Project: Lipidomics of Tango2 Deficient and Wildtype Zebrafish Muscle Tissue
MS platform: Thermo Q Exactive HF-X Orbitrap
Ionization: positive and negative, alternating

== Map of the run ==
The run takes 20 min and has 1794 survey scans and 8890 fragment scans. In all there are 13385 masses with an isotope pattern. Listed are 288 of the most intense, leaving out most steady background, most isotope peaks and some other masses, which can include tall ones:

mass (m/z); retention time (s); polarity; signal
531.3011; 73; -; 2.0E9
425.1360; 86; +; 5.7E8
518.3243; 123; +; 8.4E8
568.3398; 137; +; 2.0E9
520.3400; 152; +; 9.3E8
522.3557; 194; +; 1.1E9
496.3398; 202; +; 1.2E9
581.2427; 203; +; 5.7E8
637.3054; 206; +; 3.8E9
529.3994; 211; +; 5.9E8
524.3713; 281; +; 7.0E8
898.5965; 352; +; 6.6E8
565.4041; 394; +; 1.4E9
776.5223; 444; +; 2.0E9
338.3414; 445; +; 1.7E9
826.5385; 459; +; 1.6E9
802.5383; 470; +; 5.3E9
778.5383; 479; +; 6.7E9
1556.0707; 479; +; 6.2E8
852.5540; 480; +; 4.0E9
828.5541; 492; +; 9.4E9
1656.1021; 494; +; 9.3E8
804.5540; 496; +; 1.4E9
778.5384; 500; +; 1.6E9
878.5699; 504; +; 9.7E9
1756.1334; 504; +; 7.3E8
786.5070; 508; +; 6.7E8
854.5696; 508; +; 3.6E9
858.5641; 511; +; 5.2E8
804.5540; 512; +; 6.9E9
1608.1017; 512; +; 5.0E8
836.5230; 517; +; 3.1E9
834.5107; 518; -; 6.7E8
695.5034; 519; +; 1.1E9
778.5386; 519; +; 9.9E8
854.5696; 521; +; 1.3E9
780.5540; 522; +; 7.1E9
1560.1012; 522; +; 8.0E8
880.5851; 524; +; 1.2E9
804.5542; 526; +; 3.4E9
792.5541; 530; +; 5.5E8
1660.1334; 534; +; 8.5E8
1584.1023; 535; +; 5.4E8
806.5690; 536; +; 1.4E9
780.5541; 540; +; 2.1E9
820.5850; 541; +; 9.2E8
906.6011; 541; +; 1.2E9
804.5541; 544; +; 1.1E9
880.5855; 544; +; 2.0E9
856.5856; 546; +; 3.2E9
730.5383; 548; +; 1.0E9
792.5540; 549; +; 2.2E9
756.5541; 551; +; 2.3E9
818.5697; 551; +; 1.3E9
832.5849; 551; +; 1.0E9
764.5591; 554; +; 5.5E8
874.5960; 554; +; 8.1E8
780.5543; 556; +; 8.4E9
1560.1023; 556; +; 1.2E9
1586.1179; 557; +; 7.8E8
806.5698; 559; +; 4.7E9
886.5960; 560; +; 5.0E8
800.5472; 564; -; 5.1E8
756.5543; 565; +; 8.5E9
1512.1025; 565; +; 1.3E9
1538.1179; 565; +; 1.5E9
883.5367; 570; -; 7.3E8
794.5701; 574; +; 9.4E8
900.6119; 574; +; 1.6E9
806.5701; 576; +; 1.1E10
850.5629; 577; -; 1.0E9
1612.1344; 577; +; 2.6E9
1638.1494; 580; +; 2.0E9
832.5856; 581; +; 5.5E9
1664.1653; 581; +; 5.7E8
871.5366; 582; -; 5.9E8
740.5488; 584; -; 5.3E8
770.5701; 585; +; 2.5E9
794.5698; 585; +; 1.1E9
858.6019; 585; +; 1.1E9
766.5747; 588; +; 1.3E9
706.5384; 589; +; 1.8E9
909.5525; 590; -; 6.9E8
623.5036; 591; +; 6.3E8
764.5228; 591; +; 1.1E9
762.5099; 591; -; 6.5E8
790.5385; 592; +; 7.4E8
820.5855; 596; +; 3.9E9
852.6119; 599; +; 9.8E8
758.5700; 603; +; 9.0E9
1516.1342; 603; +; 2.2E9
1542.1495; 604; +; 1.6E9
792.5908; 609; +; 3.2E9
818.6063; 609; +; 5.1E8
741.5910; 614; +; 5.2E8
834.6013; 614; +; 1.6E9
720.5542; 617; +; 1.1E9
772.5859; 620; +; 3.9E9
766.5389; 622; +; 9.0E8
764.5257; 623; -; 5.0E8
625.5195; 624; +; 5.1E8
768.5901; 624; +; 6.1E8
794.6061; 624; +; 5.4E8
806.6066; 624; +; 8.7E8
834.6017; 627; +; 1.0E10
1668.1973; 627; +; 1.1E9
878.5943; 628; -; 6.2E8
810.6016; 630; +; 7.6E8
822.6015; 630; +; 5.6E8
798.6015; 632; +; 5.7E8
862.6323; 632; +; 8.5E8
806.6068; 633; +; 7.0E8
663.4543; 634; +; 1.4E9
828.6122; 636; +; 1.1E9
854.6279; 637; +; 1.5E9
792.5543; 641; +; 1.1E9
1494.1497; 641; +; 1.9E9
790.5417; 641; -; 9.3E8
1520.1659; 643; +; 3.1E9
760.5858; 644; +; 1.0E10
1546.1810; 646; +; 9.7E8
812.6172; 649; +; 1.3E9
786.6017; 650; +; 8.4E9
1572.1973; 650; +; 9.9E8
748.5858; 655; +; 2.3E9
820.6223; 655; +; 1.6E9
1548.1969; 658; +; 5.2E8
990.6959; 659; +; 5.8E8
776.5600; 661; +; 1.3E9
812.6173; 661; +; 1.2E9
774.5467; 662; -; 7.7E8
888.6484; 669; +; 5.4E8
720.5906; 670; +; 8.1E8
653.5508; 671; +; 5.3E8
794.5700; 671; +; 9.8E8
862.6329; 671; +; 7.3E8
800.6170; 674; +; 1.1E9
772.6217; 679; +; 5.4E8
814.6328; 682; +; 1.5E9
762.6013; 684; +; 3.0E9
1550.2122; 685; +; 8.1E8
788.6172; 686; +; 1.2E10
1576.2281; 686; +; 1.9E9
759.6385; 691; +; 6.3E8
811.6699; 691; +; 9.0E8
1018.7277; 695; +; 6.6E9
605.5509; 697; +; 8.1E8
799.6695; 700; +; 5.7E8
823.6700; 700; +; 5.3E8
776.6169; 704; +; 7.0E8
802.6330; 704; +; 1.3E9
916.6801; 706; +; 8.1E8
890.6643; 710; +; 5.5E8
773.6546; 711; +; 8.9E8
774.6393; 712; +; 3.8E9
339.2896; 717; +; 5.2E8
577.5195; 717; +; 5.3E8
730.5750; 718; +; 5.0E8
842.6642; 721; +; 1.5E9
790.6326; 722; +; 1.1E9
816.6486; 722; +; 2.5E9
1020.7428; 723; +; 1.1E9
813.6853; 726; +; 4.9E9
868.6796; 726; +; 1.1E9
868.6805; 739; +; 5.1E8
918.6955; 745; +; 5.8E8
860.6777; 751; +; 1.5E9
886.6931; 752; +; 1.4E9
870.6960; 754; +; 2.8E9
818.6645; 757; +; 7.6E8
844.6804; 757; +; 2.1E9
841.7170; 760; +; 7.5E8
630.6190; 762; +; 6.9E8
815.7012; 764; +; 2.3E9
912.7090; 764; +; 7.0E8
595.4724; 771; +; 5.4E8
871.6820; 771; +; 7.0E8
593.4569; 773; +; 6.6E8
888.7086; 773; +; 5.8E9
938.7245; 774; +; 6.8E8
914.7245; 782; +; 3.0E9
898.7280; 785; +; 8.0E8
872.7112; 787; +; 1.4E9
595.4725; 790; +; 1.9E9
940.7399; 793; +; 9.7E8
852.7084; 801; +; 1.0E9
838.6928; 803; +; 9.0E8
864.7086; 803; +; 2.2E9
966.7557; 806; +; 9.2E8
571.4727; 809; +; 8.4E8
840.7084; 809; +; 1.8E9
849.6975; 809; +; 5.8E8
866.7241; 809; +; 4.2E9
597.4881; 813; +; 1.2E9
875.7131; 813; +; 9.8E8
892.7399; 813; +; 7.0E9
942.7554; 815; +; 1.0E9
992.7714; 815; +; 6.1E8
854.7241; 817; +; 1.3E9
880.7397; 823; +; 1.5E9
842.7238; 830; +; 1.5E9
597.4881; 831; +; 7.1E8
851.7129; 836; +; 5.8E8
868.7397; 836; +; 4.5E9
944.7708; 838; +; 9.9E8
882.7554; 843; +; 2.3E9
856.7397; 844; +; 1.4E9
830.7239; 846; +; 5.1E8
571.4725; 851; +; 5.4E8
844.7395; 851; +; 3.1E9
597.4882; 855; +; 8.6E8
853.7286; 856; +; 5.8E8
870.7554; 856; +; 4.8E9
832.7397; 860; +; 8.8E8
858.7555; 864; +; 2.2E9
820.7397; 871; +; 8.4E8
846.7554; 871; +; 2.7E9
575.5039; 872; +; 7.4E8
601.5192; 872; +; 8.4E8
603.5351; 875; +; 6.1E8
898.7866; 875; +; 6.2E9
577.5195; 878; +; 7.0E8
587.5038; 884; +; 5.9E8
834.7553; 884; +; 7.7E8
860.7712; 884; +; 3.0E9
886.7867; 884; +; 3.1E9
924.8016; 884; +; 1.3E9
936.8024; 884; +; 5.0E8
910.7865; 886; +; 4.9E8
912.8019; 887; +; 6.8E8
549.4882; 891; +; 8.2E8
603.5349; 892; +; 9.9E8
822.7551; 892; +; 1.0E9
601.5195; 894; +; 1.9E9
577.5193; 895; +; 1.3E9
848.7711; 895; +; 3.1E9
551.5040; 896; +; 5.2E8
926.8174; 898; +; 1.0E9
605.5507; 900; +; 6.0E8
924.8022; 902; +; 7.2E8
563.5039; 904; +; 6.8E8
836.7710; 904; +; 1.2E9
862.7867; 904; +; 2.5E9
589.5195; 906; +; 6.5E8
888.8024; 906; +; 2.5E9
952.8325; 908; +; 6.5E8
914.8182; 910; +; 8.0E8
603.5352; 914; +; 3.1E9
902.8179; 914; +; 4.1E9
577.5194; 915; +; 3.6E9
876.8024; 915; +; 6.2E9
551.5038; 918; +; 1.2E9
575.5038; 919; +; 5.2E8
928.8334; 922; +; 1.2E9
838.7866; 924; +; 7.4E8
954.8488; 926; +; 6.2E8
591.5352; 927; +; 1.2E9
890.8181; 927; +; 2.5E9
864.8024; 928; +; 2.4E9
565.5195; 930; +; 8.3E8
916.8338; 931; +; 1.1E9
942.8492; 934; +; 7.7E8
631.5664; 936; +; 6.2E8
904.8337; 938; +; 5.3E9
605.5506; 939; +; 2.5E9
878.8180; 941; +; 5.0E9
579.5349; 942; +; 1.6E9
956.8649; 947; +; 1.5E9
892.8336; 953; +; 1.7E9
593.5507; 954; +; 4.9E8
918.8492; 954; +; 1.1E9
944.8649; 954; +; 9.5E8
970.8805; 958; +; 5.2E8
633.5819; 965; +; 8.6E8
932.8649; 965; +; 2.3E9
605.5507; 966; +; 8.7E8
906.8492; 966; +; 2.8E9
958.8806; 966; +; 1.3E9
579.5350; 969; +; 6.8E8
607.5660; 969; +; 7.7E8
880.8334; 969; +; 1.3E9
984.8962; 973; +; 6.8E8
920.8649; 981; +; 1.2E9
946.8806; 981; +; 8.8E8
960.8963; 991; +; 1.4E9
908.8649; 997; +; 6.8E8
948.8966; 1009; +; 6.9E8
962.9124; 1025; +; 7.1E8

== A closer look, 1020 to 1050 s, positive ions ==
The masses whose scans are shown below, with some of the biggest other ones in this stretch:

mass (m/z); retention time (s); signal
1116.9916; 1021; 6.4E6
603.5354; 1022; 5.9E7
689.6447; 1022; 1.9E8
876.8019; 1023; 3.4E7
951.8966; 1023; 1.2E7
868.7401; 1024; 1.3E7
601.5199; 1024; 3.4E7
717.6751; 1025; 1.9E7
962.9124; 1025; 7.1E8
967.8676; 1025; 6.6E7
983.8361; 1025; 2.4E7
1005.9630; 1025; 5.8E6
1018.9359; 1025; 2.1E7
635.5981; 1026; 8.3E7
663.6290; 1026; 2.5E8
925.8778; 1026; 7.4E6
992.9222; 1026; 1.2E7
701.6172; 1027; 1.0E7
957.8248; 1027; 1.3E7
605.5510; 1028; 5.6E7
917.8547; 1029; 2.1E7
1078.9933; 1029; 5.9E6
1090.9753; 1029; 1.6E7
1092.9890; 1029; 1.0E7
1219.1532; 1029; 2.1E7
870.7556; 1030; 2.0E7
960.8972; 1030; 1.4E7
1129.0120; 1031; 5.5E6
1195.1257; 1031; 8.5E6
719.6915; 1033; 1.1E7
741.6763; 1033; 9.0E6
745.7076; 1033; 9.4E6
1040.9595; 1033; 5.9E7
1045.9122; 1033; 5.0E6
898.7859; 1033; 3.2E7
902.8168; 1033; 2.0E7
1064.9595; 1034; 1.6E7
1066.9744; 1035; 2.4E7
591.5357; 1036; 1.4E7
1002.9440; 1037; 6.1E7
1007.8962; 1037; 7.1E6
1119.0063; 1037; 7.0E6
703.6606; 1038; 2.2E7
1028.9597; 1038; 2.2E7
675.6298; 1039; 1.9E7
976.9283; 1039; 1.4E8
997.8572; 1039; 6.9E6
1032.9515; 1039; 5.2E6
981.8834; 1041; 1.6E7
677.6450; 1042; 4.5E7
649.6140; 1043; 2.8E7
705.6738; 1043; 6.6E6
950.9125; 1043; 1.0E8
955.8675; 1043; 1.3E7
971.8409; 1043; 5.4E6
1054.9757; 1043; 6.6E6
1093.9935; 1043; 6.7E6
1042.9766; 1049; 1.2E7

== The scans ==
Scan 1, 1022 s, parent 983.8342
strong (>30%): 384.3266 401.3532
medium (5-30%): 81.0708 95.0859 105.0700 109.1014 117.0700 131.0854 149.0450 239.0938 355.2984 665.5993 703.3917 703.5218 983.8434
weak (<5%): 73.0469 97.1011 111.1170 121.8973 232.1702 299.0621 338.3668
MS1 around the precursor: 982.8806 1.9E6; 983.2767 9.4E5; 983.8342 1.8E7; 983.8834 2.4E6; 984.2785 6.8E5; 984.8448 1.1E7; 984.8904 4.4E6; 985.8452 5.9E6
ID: Low-mass fragments fit 131.0854 C10H11+, 117.0700 C9H9+, 109.1014 C8H13+, 105.0700 C8H9+, 95.0859 C7H11+, 81.0708 C6H9+. Formula: undetermined. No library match.

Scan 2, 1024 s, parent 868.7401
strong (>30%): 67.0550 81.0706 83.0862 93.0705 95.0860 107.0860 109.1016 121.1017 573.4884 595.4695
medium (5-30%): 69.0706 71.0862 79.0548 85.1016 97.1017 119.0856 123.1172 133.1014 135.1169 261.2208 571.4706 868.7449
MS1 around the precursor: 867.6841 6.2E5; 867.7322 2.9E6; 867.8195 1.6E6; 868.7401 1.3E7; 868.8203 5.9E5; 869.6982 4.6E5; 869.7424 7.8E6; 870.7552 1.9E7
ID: The ion is C53H99NNaO6+. Another ion of the same compound would help confirm this.
Annotated peaks: 67.0550 C5H7+; 69.0706 C5H9+; 71.0862 C5H11+; 79.0548 C6H7+; 81.0706 C6H9+; 83.0862 C6H11+; 85.1016 C6H13+; 93.0705 C7H9+; 95.0860 C7H11+; 97.1017 C7H13+; 107.0860 C8H11+; 109.1016 C8H13+; 119.0856 C9H11+; 121.1017 C9H13+; 123.1172 C9H15+; 133.1014 C10H13+; 135.1169 C10H15+; 261.2208 C16H30NaO+; 571.4706 C35H64NaO4+; 868.7449 C53H99NNaO6+ precursor

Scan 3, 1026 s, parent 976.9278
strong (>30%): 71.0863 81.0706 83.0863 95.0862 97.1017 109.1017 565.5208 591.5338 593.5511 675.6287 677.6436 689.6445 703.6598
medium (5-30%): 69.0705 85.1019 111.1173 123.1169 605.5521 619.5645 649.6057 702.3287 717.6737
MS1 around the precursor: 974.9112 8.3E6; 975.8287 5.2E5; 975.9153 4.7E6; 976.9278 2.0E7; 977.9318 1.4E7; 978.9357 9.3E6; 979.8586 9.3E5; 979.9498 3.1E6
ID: [M+NH4]+ of TG 59:1, C62H118O6 (rule-based lipid annotation). Sum composition; the individual chains are not resolved.
Annotated peaks: 69.0705 C5H9+; 71.0863 C5H11+; 81.0706 C6H9+; 83.0863 C6H11+; 85.1019 C6H13+; 95.0862 C7H11+; 97.1017 C7H13+; 109.1017 C8H13+; 111.1173 C8H15+; 123.1169 C9H15+; 565.5208 C36H69O4+; 593.5511 C38H73O4+; 605.5521 C39H73O4+; 689.6445 C45H85O4+

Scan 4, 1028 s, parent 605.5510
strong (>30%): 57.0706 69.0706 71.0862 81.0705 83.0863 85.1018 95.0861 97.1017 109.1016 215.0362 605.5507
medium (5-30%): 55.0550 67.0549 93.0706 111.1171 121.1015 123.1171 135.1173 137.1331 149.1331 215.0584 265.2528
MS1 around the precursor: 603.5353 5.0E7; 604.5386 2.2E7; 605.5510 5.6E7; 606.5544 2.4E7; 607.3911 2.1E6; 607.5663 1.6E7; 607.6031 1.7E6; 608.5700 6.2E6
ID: The ion is C39H73O4+. Likely class: Glycerolipids.
Annotated peaks: 55.0550 C4H7+; 57.0706 C4H9+; 67.0549 C5H7+; 69.0706 C5H9+; 71.0862 C5H11+; 81.0705 C6H9+; 83.0863 C6H11+; 85.1018 C6H13+; 93.0706 C7H9+; 95.0861 C7H11+; 97.1017 C7H13+; 109.1016 C8H13+; 111.1171 C8H15+; 121.1015 C9H13+; 123.1171 C9H15+; 135.1173 C10H15+; 137.1331 C10H17+; 149.1331 C11H17+; 265.2528 C18H33O+; 605.5507 C39H73O4+ precursor

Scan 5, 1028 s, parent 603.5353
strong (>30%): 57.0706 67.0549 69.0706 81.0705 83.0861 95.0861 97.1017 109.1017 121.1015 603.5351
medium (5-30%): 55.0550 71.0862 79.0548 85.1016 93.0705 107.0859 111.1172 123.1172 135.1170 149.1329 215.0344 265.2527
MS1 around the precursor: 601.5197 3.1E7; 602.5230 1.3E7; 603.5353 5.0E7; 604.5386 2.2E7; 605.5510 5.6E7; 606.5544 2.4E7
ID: The ion is C39H71O4+. Likely class: Glycerolipids.
Annotated peaks: 55.0550 C4H7+; 57.0706 C4H9+; 67.0549 C5H7+; 69.0706 C5H9+; 71.0862 C5H11+; 79.0548 C6H7+; 81.0705 C6H9+; 83.0861 C6H11+; 85.1016 C6H13+; 93.0705 C7H9+; 95.0861 C7H11+; 97.1017 C7H13+; 107.0859 C8H11+; 109.1017 C8H13+; 111.1172 C8H15+; 121.1015 C9H13+; 123.1172 C9H15+; 135.1170 C10H15+; 149.1329 C11H17+; 265.2527 C18H33O+; 603.5351 C39H71O4+ precursor

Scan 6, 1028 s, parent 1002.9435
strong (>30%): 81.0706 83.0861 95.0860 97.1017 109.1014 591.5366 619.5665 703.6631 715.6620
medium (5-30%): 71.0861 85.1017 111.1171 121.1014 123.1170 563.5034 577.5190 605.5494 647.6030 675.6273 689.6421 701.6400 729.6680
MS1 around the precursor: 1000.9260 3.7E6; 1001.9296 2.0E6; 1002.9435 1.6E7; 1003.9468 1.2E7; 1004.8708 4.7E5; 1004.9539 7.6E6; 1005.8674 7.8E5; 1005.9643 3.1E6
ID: The ion is C64H124NO6+. Likely class: Glycerolipids.
Annotated peaks: 71.0861 C5H11+; 81.0706 C6H9+; 83.0861 C6H11+; 85.1017 C6H13+; 95.0860 C7H11+; 97.1017 C7H13+; 109.1014 C8H13+; 111.1171 C8H15+; 121.1014 C9H13+; 123.1170 C9H15+; 591.5366 C38H71O4+; 619.5665 C40H75O4+; 647.6030 C42H79O4+; 703.6631 C46H87O4+; 715.6620 C47H87O4+; 729.6680 C47H87NO4+•

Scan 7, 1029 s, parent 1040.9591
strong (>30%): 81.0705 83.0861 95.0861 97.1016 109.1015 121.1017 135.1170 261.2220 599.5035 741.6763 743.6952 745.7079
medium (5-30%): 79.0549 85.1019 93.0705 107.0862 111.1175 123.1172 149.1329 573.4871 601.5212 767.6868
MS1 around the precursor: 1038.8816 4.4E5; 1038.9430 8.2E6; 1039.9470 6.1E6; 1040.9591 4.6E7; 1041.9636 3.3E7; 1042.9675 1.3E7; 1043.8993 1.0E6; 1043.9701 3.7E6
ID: Ion C67H126NO6+, likely [M+NH4]+ of C67H122O6; structure open. Likely class: Glycerolipids.
Annotated peaks: 79.0549 C6H7+; 81.0705 C6H9+; 83.0861 C6H11+; 85.1019 C6H13+; 93.0705 C7H9+; 95.0861 C7H11+; 97.1016 C7H13+; 107.0862 C8H11+; 109.1015 C8H13+; 111.1175 C8H15+; 121.1017 C9H13+; 123.1172 C9H15+; 135.1170 C10H15+; 149.1329 C11H17+; 261.2220 C18H29O+; 601.5212 C39H69O4+; 741.6763 C49H89O4+; 743.6952 C49H91O4+; 745.7079 C49H93O4+

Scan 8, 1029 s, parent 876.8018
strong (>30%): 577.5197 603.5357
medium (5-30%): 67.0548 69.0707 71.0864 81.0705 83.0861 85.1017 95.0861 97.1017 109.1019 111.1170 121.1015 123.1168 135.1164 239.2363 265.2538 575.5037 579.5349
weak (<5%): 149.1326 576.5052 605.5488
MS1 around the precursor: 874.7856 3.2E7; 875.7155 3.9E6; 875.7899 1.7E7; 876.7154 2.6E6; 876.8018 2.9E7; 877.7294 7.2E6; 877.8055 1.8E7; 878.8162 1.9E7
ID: Level 3: TG 52:2 | C55H102O6 | [M+NH4]+. Only the total of carbons and double bonds is known.
Annotated peaks: 67.0548 C5H7+; 69.0707 C5H9+; 71.0864 C5H11+; 81.0705 C6H9+; 83.0861 C6H11+; 85.1017 C6H13+; 95.0861 C7H11+; 97.1017 C7H13+; 109.1019 C8H13+; 111.1170 C8H15+; 121.1015 C9H13+; 123.1168 C9H15+; 149.1326 C11H17+; 265.2538 C18H33O+; 575.5037 C37H67O4+; 577.5197 C37H69O4+; 579.5349 C37H71O4+; 603.5357 C39H71O4+

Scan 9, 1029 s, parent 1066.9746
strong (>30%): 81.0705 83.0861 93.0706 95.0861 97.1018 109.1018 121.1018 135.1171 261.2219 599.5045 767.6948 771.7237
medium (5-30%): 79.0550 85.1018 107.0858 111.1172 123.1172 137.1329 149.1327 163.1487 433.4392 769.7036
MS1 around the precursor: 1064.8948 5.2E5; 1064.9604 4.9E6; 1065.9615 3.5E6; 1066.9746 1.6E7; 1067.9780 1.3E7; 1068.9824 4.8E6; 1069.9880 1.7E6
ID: Ion C69H128NO6+, likely [M+NH4]+ of C69H124O6; structure open. Likely class: Glycerolipids.
Annotated peaks: 79.0550 C6H7+; 81.0705 C6H9+; 83.0861 C6H11+; 85.1018 C6H13+; 93.0706 C7H9+; 95.0861 C7H11+; 97.1018 C7H13+; 107.0858 C8H11+; 109.1018 C8H13+; 111.1172 C8H15+; 121.1018 C9H13+; 123.1172 C9H15+; 135.1171 C10H15+; 137.1329 C10H17+; 149.1327 C11H17+; 163.1487 C12H19+; 261.2219 C18H29O+; 599.5045 C39H67O4+; 767.6948 C51H91O4+; 771.7237 C51H95O4+

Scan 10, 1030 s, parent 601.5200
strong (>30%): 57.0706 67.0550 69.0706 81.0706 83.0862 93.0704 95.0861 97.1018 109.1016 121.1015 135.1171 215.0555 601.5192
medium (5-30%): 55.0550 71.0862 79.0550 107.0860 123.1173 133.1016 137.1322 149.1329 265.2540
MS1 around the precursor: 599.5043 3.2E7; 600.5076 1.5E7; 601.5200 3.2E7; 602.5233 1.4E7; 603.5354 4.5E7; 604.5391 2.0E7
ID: The ion is C39H69O4+. Likely class: Glycerolipids.
Annotated peaks: 55.0550 C4H7+; 57.0706 C4H9+; 67.0550 C5H7+; 69.0706 C5H9+; 71.0862 C5H11+; 79.0550 C6H7+; 81.0706 C6H9+; 83.0862 C6H11+; 93.0704 C7H9+; 95.0861 C7H11+; 97.1018 C7H13+; 107.0860 C8H11+; 109.1016 C8H13+; 121.1015 C9H13+; 123.1173 C9H15+; 133.1016 C10H13+; 135.1171 C10H15+; 137.1322 C10H17+; 149.1329 C11H17+; 265.2540 C18H33O+; 601.5192 C39H69O4+ precursor

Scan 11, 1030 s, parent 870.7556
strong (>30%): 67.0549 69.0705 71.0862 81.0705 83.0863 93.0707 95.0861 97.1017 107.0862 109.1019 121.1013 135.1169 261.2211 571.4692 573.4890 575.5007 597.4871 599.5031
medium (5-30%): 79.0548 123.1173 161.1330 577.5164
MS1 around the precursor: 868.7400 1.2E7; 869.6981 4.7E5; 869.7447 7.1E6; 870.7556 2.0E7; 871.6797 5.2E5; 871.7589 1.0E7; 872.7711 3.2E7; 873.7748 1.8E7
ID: Level 3: TG 52:5 | C55H96O6 | [M+NH4]+.
Annotated peaks: 67.0549 C5H7+; 69.0705 C5H9+; 71.0862 C5H11+; 79.0548 C6H7+; 81.0705 C6H9+; 83.0863 C6H11+; 93.0707 C7H9+; 95.0861 C7H11+; 97.1017 C7H13+; 107.0862 C8H11+; 109.1019 C8H13+; 121.1013 C9H13+; 123.1173 C9H15+; 135.1169 C10H15+; 161.1330 C12H17+; 573.4890 C37H65O4+

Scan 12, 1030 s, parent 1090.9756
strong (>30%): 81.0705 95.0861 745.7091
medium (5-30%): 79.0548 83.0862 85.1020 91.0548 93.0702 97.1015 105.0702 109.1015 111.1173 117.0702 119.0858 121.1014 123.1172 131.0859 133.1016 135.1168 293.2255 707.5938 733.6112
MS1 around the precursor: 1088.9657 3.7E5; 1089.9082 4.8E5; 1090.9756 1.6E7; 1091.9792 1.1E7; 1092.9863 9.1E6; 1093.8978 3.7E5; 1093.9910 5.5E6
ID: Tentative composition C71H128NO6+.
Annotated peaks: 79.0548 C6H7+; 81.0705 C6H9+; 83.0862 C6H11+; 85.1020 C6H13+; 91.0548 C7H7+; 93.0702 C7H9+; 95.0861 C7H11+; 97.1015 C7H13+; 105.0702 C8H9+; 109.1015 C8H13+; 111.1173 C8H15+; 117.0702 C9H9+; 119.0858 C9H11+; 121.1014 C9H13+; 123.1172 C9H15+; 131.0859 C10H11+; 133.1016 C10H13+; 135.1168 C10H15+; 745.7091 C49H93O4+

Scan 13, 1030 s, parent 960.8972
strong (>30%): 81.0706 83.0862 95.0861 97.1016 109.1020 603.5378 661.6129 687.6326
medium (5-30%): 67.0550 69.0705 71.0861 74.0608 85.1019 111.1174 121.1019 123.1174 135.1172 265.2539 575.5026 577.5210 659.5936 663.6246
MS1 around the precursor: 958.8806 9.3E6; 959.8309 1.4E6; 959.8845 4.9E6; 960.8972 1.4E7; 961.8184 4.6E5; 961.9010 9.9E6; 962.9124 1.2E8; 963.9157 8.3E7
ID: The ion is C61H118NO6+. Likely class: Glycerolipids.
Annotated peaks: 67.0550 C5H7+; 69.0705 C5H9+; 71.0861 C5H11+; 81.0706 C6H9+; 83.0862 C6H11+; 85.1019 C6H13+; 95.0861 C7H11+; 97.1016 C7H13+; 109.1020 C8H13+; 111.1174 C8H15+; 121.1019 C9H13+; 123.1174 C9H15+; 135.1172 C10H15+; 265.2539 C18H33O+; 577.5210 C37H69O4+; 603.5378 C39H71O4+; 687.6326 C45H83O4+

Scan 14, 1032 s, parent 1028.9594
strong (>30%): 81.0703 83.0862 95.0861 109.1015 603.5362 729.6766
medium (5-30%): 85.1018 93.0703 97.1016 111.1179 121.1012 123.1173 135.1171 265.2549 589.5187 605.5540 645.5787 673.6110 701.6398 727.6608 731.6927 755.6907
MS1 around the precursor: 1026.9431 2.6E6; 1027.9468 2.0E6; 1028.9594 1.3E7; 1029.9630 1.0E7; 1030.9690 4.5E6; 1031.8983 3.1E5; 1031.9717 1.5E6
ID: Ion C66H126NO6+, likely [M+NH4]+ of C66H122O6; structure open. Likely class: Glycerolipids.
Annotated peaks: 81.0703 C6H9+; 83.0862 C6H11+; 85.1018 C6H13+; 93.0703 C7H9+; 95.0861 C7H11+; 97.1016 C7H13+; 109.1015 C8H13+; 111.1179 C8H15+; 121.1012 C9H13+; 123.1173 C9H15+; 135.1171 C10H15+; 265.2549 C18H33O+; 603.5362 C39H71O4+; 605.5540 C39H73O4+; 727.6608 C48H87O4+; 729.6766 C48H89O4+; 731.6927 C48H91O4+

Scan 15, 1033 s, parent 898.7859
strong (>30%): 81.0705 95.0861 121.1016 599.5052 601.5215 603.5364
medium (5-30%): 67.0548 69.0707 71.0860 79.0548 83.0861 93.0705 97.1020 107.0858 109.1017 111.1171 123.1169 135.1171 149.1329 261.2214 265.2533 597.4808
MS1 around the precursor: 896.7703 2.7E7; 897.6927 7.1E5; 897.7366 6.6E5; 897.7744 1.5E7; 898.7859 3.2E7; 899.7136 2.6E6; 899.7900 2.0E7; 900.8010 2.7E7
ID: Level 3: TG 54:5 | C57H100O6 | [M+NH4]+. Sum composition; the individual chains are not resolved.
Annotated peaks: 67.0548 C5H7+; 69.0707 C5H9+; 71.0860 C5H11+; 79.0548 C6H7+; 81.0705 C6H9+; 83.0861 C6H11+; 93.0705 C7H9+; 95.0861 C7H11+; 97.1020 C7H13+; 107.0858 C8H11+; 109.1017 C8H13+; 111.1171 C8H15+; 121.1016 C9H13+; 123.1169 C9H15+; 135.1171 C10H15+; 149.1329 C11H17+; 261.2214 C18H29O+; 265.2533 C18H33O+; 599.5052 C39H67O4+; 601.5215 C39H69O4+; 603.5364 C39H71O4+

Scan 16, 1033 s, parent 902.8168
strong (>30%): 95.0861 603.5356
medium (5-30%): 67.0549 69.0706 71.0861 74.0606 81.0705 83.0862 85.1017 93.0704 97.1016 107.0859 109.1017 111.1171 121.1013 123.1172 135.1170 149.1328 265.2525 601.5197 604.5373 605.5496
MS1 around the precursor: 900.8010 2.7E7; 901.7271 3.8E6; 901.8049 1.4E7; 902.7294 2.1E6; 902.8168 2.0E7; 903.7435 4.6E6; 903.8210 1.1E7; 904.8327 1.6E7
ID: [M+NH4]+ of TG 54:3, C57H104O6 (rule-based lipid annotation).
Annotated peaks: 67.0549 C5H7+; 69.0706 C5H9+; 71.0861 C5H11+; 74.0606 C3H8NO+; 81.0705 C6H9+; 83.0862 C6H11+; 85.1017 C6H13+; 93.0704 C7H9+; 95.0861 C7H11+; 97.1016 C7H13+; 107.0859 C8H11+; 109.1017 C8H13+; 111.1171 C8H15+; 121.1013 C9H13+; 123.1172 C9H15+; 135.1170 C10H15+; 149.1328 C11H17+; 601.5197 C39H69O4+; 603.5356 C39H71O4+

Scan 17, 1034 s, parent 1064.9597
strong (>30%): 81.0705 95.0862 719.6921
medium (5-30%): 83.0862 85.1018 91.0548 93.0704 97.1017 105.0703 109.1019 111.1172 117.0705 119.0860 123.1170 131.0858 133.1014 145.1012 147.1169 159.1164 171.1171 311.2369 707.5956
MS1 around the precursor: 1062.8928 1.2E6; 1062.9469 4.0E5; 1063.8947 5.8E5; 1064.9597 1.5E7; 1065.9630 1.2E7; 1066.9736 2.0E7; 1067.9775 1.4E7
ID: Ion C69H126NO6+, likely [M+NH4]+ of C69H122O6; structure open. Likely class: Glycerolipids.
Annotated peaks: 81.0705 C6H9+; 83.0862 C6H11+; 85.1018 C6H13+; 91.0548 C7H7+; 93.0704 C7H9+; 95.0862 C7H11+; 97.1017 C7H13+; 105.0703 C8H9+; 109.1019 C8H13+; 111.1172 C8H15+; 117.0705 C9H9+; 119.0860 C9H11+; 123.1170 C9H15+; 131.0858 C10H11+; 133.1014 C10H13+; 145.1012 C11H13+; 147.1169 C11H15+; 171.1171 C13H15+; 719.6921 C47H91O4+

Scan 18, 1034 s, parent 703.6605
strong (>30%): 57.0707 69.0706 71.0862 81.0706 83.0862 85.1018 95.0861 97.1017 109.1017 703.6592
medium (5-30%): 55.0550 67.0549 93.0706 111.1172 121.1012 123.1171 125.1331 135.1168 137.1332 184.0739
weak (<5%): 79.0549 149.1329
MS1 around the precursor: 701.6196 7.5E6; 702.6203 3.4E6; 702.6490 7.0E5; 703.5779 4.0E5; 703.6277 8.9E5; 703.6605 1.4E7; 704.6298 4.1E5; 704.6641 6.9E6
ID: Elutes with scan 6, whose fragments include this mass, so it may be a piece broken off in the ion source. Without that clue: Tentative composition C46H87O4+.
Annotated peaks: 55.0550 C4H7+; 57.0707 C4H9+; 67.0549 C5H7+; 69.0706 C5H9+; 71.0862 C5H11+; 79.0549 C6H7+; 81.0706 C6H9+; 83.0862 C6H11+; 85.1018 C6H13+; 93.0706 C7H9+; 95.0861 C7H11+; 97.1017 C7H13+; 109.1017 C8H13+; 111.1172 C8H15+; 121.1012 C9H13+; 123.1171 C9H15+; 125.1331 C9H17+; 135.1168 C10H15+; 137.1332 C10H17+; 149.1329 C11H17+; 703.6592 C46H87O4+ precursor

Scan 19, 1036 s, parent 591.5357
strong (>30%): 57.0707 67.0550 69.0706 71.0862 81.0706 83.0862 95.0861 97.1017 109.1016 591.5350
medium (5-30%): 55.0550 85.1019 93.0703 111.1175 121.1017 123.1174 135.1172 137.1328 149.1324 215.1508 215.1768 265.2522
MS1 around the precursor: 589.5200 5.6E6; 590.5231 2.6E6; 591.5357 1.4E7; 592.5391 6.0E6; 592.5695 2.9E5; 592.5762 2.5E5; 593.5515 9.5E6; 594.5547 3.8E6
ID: The ion is C38H71O4+. Likely class: Glycerolipids.
Annotated peaks: 55.0550 C4H7+; 57.0707 C4H9+; 67.0550 C5H7+; 69.0706 C5H9+; 71.0862 C5H11+; 81.0706 C6H9+; 83.0862 C6H11+; 85.1019 C6H13+; 93.0703 C7H9+; 95.0861 C7H11+; 97.1017 C7H13+; 109.1016 C8H13+; 111.1175 C8H15+; 121.1017 C9H13+; 123.1174 C9H15+; 135.1172 C10H15+; 137.1328 C10H17+; 149.1324 C11H17+; 591.5350 C38H71O4+ precursor

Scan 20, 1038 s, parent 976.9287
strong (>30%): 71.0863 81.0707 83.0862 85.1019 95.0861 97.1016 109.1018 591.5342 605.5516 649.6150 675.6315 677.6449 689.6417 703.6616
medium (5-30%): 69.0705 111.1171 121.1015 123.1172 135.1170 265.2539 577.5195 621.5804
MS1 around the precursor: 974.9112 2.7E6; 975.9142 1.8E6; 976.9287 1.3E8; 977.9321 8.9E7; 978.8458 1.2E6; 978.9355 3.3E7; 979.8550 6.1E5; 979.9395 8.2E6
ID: Level 3: TG 59:1 | C62H118O6 | [M+NH4]+. Sum composition; the individual chains are not resolved.
Annotated peaks: 69.0705 C5H9+; 71.0863 C5H11+; 81.0707 C6H9+; 83.0862 C6H11+; 85.1019 C6H13+; 95.0861 C7H11+; 97.1016 C7H13+; 109.1018 C8H13+; 111.1171 C8H15+; 121.1015 C9H13+; 123.1172 C9H15+; 135.1170 C10H15+; 265.2539 C18H33O+; 577.5195 C37H69O4+; 605.5516 C39H73O4+; 649.6150 C42H81O4+; 675.6315 C44H83O4+; 677.6449 C44H85O4+; 703.6616 C46H87O4+

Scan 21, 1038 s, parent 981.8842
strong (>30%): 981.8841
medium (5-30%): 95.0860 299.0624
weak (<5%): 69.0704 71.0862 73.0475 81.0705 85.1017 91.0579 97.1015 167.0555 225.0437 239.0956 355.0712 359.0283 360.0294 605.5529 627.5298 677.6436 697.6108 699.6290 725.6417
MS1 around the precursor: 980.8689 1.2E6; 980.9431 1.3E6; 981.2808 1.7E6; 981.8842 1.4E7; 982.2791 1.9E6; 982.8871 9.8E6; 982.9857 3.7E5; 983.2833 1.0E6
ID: This mass peaks at the same time as that of scan 3, and together they fit one molecule, C62H118O6, as [M+NH4]+ there and [M+Na]+ here. The ion is then C62H118NaO6+.

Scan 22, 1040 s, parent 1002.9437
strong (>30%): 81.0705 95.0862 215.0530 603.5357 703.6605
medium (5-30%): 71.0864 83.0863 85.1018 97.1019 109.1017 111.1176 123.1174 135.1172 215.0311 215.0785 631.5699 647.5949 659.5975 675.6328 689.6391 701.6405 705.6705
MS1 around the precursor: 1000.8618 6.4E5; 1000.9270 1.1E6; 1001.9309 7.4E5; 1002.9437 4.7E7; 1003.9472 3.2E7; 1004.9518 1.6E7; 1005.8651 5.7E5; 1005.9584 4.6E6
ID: [M+NH4]+ of TG 61:2, C64H120O6 (rule-based lipid annotation). Only the total of carbons and double bonds is known.
Annotated peaks: 71.0864 C5H11+; 81.0705 C6H9+; 83.0863 C6H11+; 85.1018 C6H13+; 95.0862 C7H11+; 97.1019 C7H13+; 109.1017 C8H13+; 111.1176 C8H15+; 123.1174 C9H15+; 135.1172 C10H15+; 603.5357 C39H71O4+; 631.5699 C41H75O4+; 659.5975 C43H79O4+; 675.6328 C44H83O4+; 703.6605 C46H87O4+

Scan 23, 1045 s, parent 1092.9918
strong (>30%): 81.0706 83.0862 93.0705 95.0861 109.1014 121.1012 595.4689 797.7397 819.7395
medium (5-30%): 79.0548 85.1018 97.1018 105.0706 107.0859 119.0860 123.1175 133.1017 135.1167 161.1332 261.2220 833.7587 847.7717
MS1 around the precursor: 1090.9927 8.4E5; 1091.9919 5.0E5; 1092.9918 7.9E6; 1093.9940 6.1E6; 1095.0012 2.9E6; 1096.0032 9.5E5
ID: Ion C71H130NO6+, likely [M+NH4]+ of C71H126O6; structure open.
Annotated peaks: 79.0548 C6H7+; 81.0706 C6H9+; 83.0862 C6H11+; 85.1018 C6H13+; 93.0705 C7H9+; 95.0861 C7H11+; 97.1018 C7H13+; 105.0706 C8H9+; 107.0859 C8H11+; 109.1014 C8H13+; 119.0860 C9H11+; 121.1012 C9H13+; 123.1175 C9H15+; 133.1017 C10H13+; 135.1167 C10H15+; 161.1332 C12H17+; 261.2220 C18H29O+; 797.7397 C53H97O4+

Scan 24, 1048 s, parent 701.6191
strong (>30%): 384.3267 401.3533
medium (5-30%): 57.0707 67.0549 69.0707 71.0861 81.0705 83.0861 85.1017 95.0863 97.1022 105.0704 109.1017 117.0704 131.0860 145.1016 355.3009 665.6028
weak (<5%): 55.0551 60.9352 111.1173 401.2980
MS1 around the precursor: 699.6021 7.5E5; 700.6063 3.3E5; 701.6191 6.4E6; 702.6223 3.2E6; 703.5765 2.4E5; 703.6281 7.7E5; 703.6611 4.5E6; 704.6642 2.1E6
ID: Tentative composition C44H81N2O4+.
Ranked candidates for C44H80N2O4 [M+H]+: CCCCCCC(O)CCCCCCCCCCC(=O)NCc1cccc(CNC(=O)CCCCCCCCCCC(O)CCCCCC)c1 0.31; CCCCCCC(O)CCCCCCCCCCC(=O)NCc1ccc(CNC(=O)CCCCCCCCCCC(O)CCCCCC)cc1 0.08; CCC(O)CCCCCCCCCCCCCCC(=O)NCc1cccc(CNC(=O)CCCCCCCCCCCCCCC(O)CC)c1 0.03; CCCC(O)CCCCCCCCCCCCCC(=O)NCc1cccc(CNC(=O)CCCCCCCCCCCCCC(O)CCC)c1 0.03; other 0.55
Annotated peaks: 55.0551 C4H7+; 57.0707 C4H9+; 67.0549 C5H7+; 69.0707 C5H9+; 71.0861 C5H11+; 81.0705 C6H9+; 83.0861 C6H11+; 85.1017 C6H13+; 95.0863 C7H11+; 97.1022 C7H13+; 105.0704 C8H9+; 109.1017 C8H13+; 117.0704 C9H9+; 131.0860 C10H11+; 145.1016 C11H13+; 355.3009 C25H39O+; 384.3267 C26H42NO+; 401.3533 C26H45N2O+; 665.6028 C44H77N2O2+ (loss of 2 H2O)

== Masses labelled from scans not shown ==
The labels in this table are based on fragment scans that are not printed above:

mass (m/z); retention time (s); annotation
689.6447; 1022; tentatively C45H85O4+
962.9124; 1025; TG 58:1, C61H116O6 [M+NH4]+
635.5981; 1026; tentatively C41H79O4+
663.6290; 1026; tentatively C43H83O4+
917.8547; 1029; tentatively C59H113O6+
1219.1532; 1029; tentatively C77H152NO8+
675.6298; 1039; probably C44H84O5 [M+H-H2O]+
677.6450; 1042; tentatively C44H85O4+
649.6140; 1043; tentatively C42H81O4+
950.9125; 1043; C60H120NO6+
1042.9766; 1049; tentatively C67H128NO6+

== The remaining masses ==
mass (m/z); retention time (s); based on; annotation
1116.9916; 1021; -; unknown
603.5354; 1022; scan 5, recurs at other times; C39H71O4+ (perhaps background, or a peak's tail)
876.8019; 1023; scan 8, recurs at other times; TG 52:2, C55H102O6 [M+NH4]+ (perhaps background, or a peak's tail)
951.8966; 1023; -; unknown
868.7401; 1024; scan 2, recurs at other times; probably C53H99NNaO6+ (perhaps background, or a peak's tail)
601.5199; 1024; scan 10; C39H69O4+
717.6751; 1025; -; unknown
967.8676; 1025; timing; probably [M+Na]+ of the molecule that gives 962.9124 (TG 58:1)
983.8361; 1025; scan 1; unknown
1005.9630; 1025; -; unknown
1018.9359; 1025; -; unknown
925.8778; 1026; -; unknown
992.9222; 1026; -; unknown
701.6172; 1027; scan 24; tentatively C44H81N2O4+
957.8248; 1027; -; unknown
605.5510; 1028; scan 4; C39H73O4+
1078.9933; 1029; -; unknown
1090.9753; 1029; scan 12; tentatively C71H128NO6+
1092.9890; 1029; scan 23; probably C71H126O6 [M+NH4]+
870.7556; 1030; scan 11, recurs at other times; TG 52:5, C55H96O6 [M+NH4]+ (perhaps background, or a peak's tail)
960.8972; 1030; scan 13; C61H118NO6+
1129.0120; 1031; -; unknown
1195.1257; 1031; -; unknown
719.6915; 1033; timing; probably an in-source fragment of the molecule that gives 1064.9595 (C69H122O6)
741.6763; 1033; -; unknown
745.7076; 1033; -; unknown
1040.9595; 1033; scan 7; probably C67H122O6 [M+NH4]+
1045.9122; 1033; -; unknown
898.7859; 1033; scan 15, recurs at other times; TG 54:5, C57H100O6 [M+NH4]+ (perhaps background, or a peak's tail)
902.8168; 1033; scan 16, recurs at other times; TG 54:3, C57H104O6 [M+NH4]+ (perhaps background, or a peak's tail)
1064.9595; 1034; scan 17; probably C69H122O6 [M+NH4]+
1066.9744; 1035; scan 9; probably C69H124O6 [M+NH4]+
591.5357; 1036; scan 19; C38H71O4+
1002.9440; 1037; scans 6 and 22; TG 61:2, C64H120O6 [M+NH4]+
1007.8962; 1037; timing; probably [M+Na]+ of the molecule that gives 1002.9440 (TG 61:2)
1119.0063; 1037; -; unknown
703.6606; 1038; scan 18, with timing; C46H87O4+, probably an in-source fragment of the molecule that gives 1002.9440 (TG 61:2)
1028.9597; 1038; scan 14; probably C66H122O6 [M+NH4]+
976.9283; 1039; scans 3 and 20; TG 59:1, C62H118O6 [M+NH4]+
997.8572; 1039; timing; probably [M+K]+ of the molecule that gives 976.9283 (TG 59:1)
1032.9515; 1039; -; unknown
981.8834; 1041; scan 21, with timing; probably [M+Na]+ of the molecule that gives 976.9283 (TG 59:1)
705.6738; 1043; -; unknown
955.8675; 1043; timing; probably [M+Na]+ of the molecule that gives 950.9125 (C60H116O6)
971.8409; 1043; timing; probably [M+K]+ of the molecule that gives 950.9125 (C60H116O6)
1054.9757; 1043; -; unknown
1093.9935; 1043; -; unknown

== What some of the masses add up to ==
- At 1025 s, 2 masses probably come from one molecule, TG 58:1 (C61H116O6): 962.9124 [M+NH4]+ and 967.8676 [M+Na]+.
- At 1034 s, 2 masses probably come from one molecule, C69H122O6: 1064.9595 [M+NH4]+ and 719.6915 fragment.
- At 1037 s, 3 masses probably come from one molecule, TG 61:2 (C64H120O6): 1002.9440 [M+NH4]+, 1007.8962 [M+Na]+ and 703.6606 fragment.
- At 1039 s, 3 masses probably come from one molecule, TG 59:1 (C62H118O6): 976.9283 [M+NH4]+, 981.8834 [M+Na]+ and 997.8572 [M+K]+.
- At 1043 s, 3 masses probably come from one molecule, C60H116O6: 950.9125 [M+NH4]+, 955.8675 [M+Na]+ and 971.8409 [M+K]+.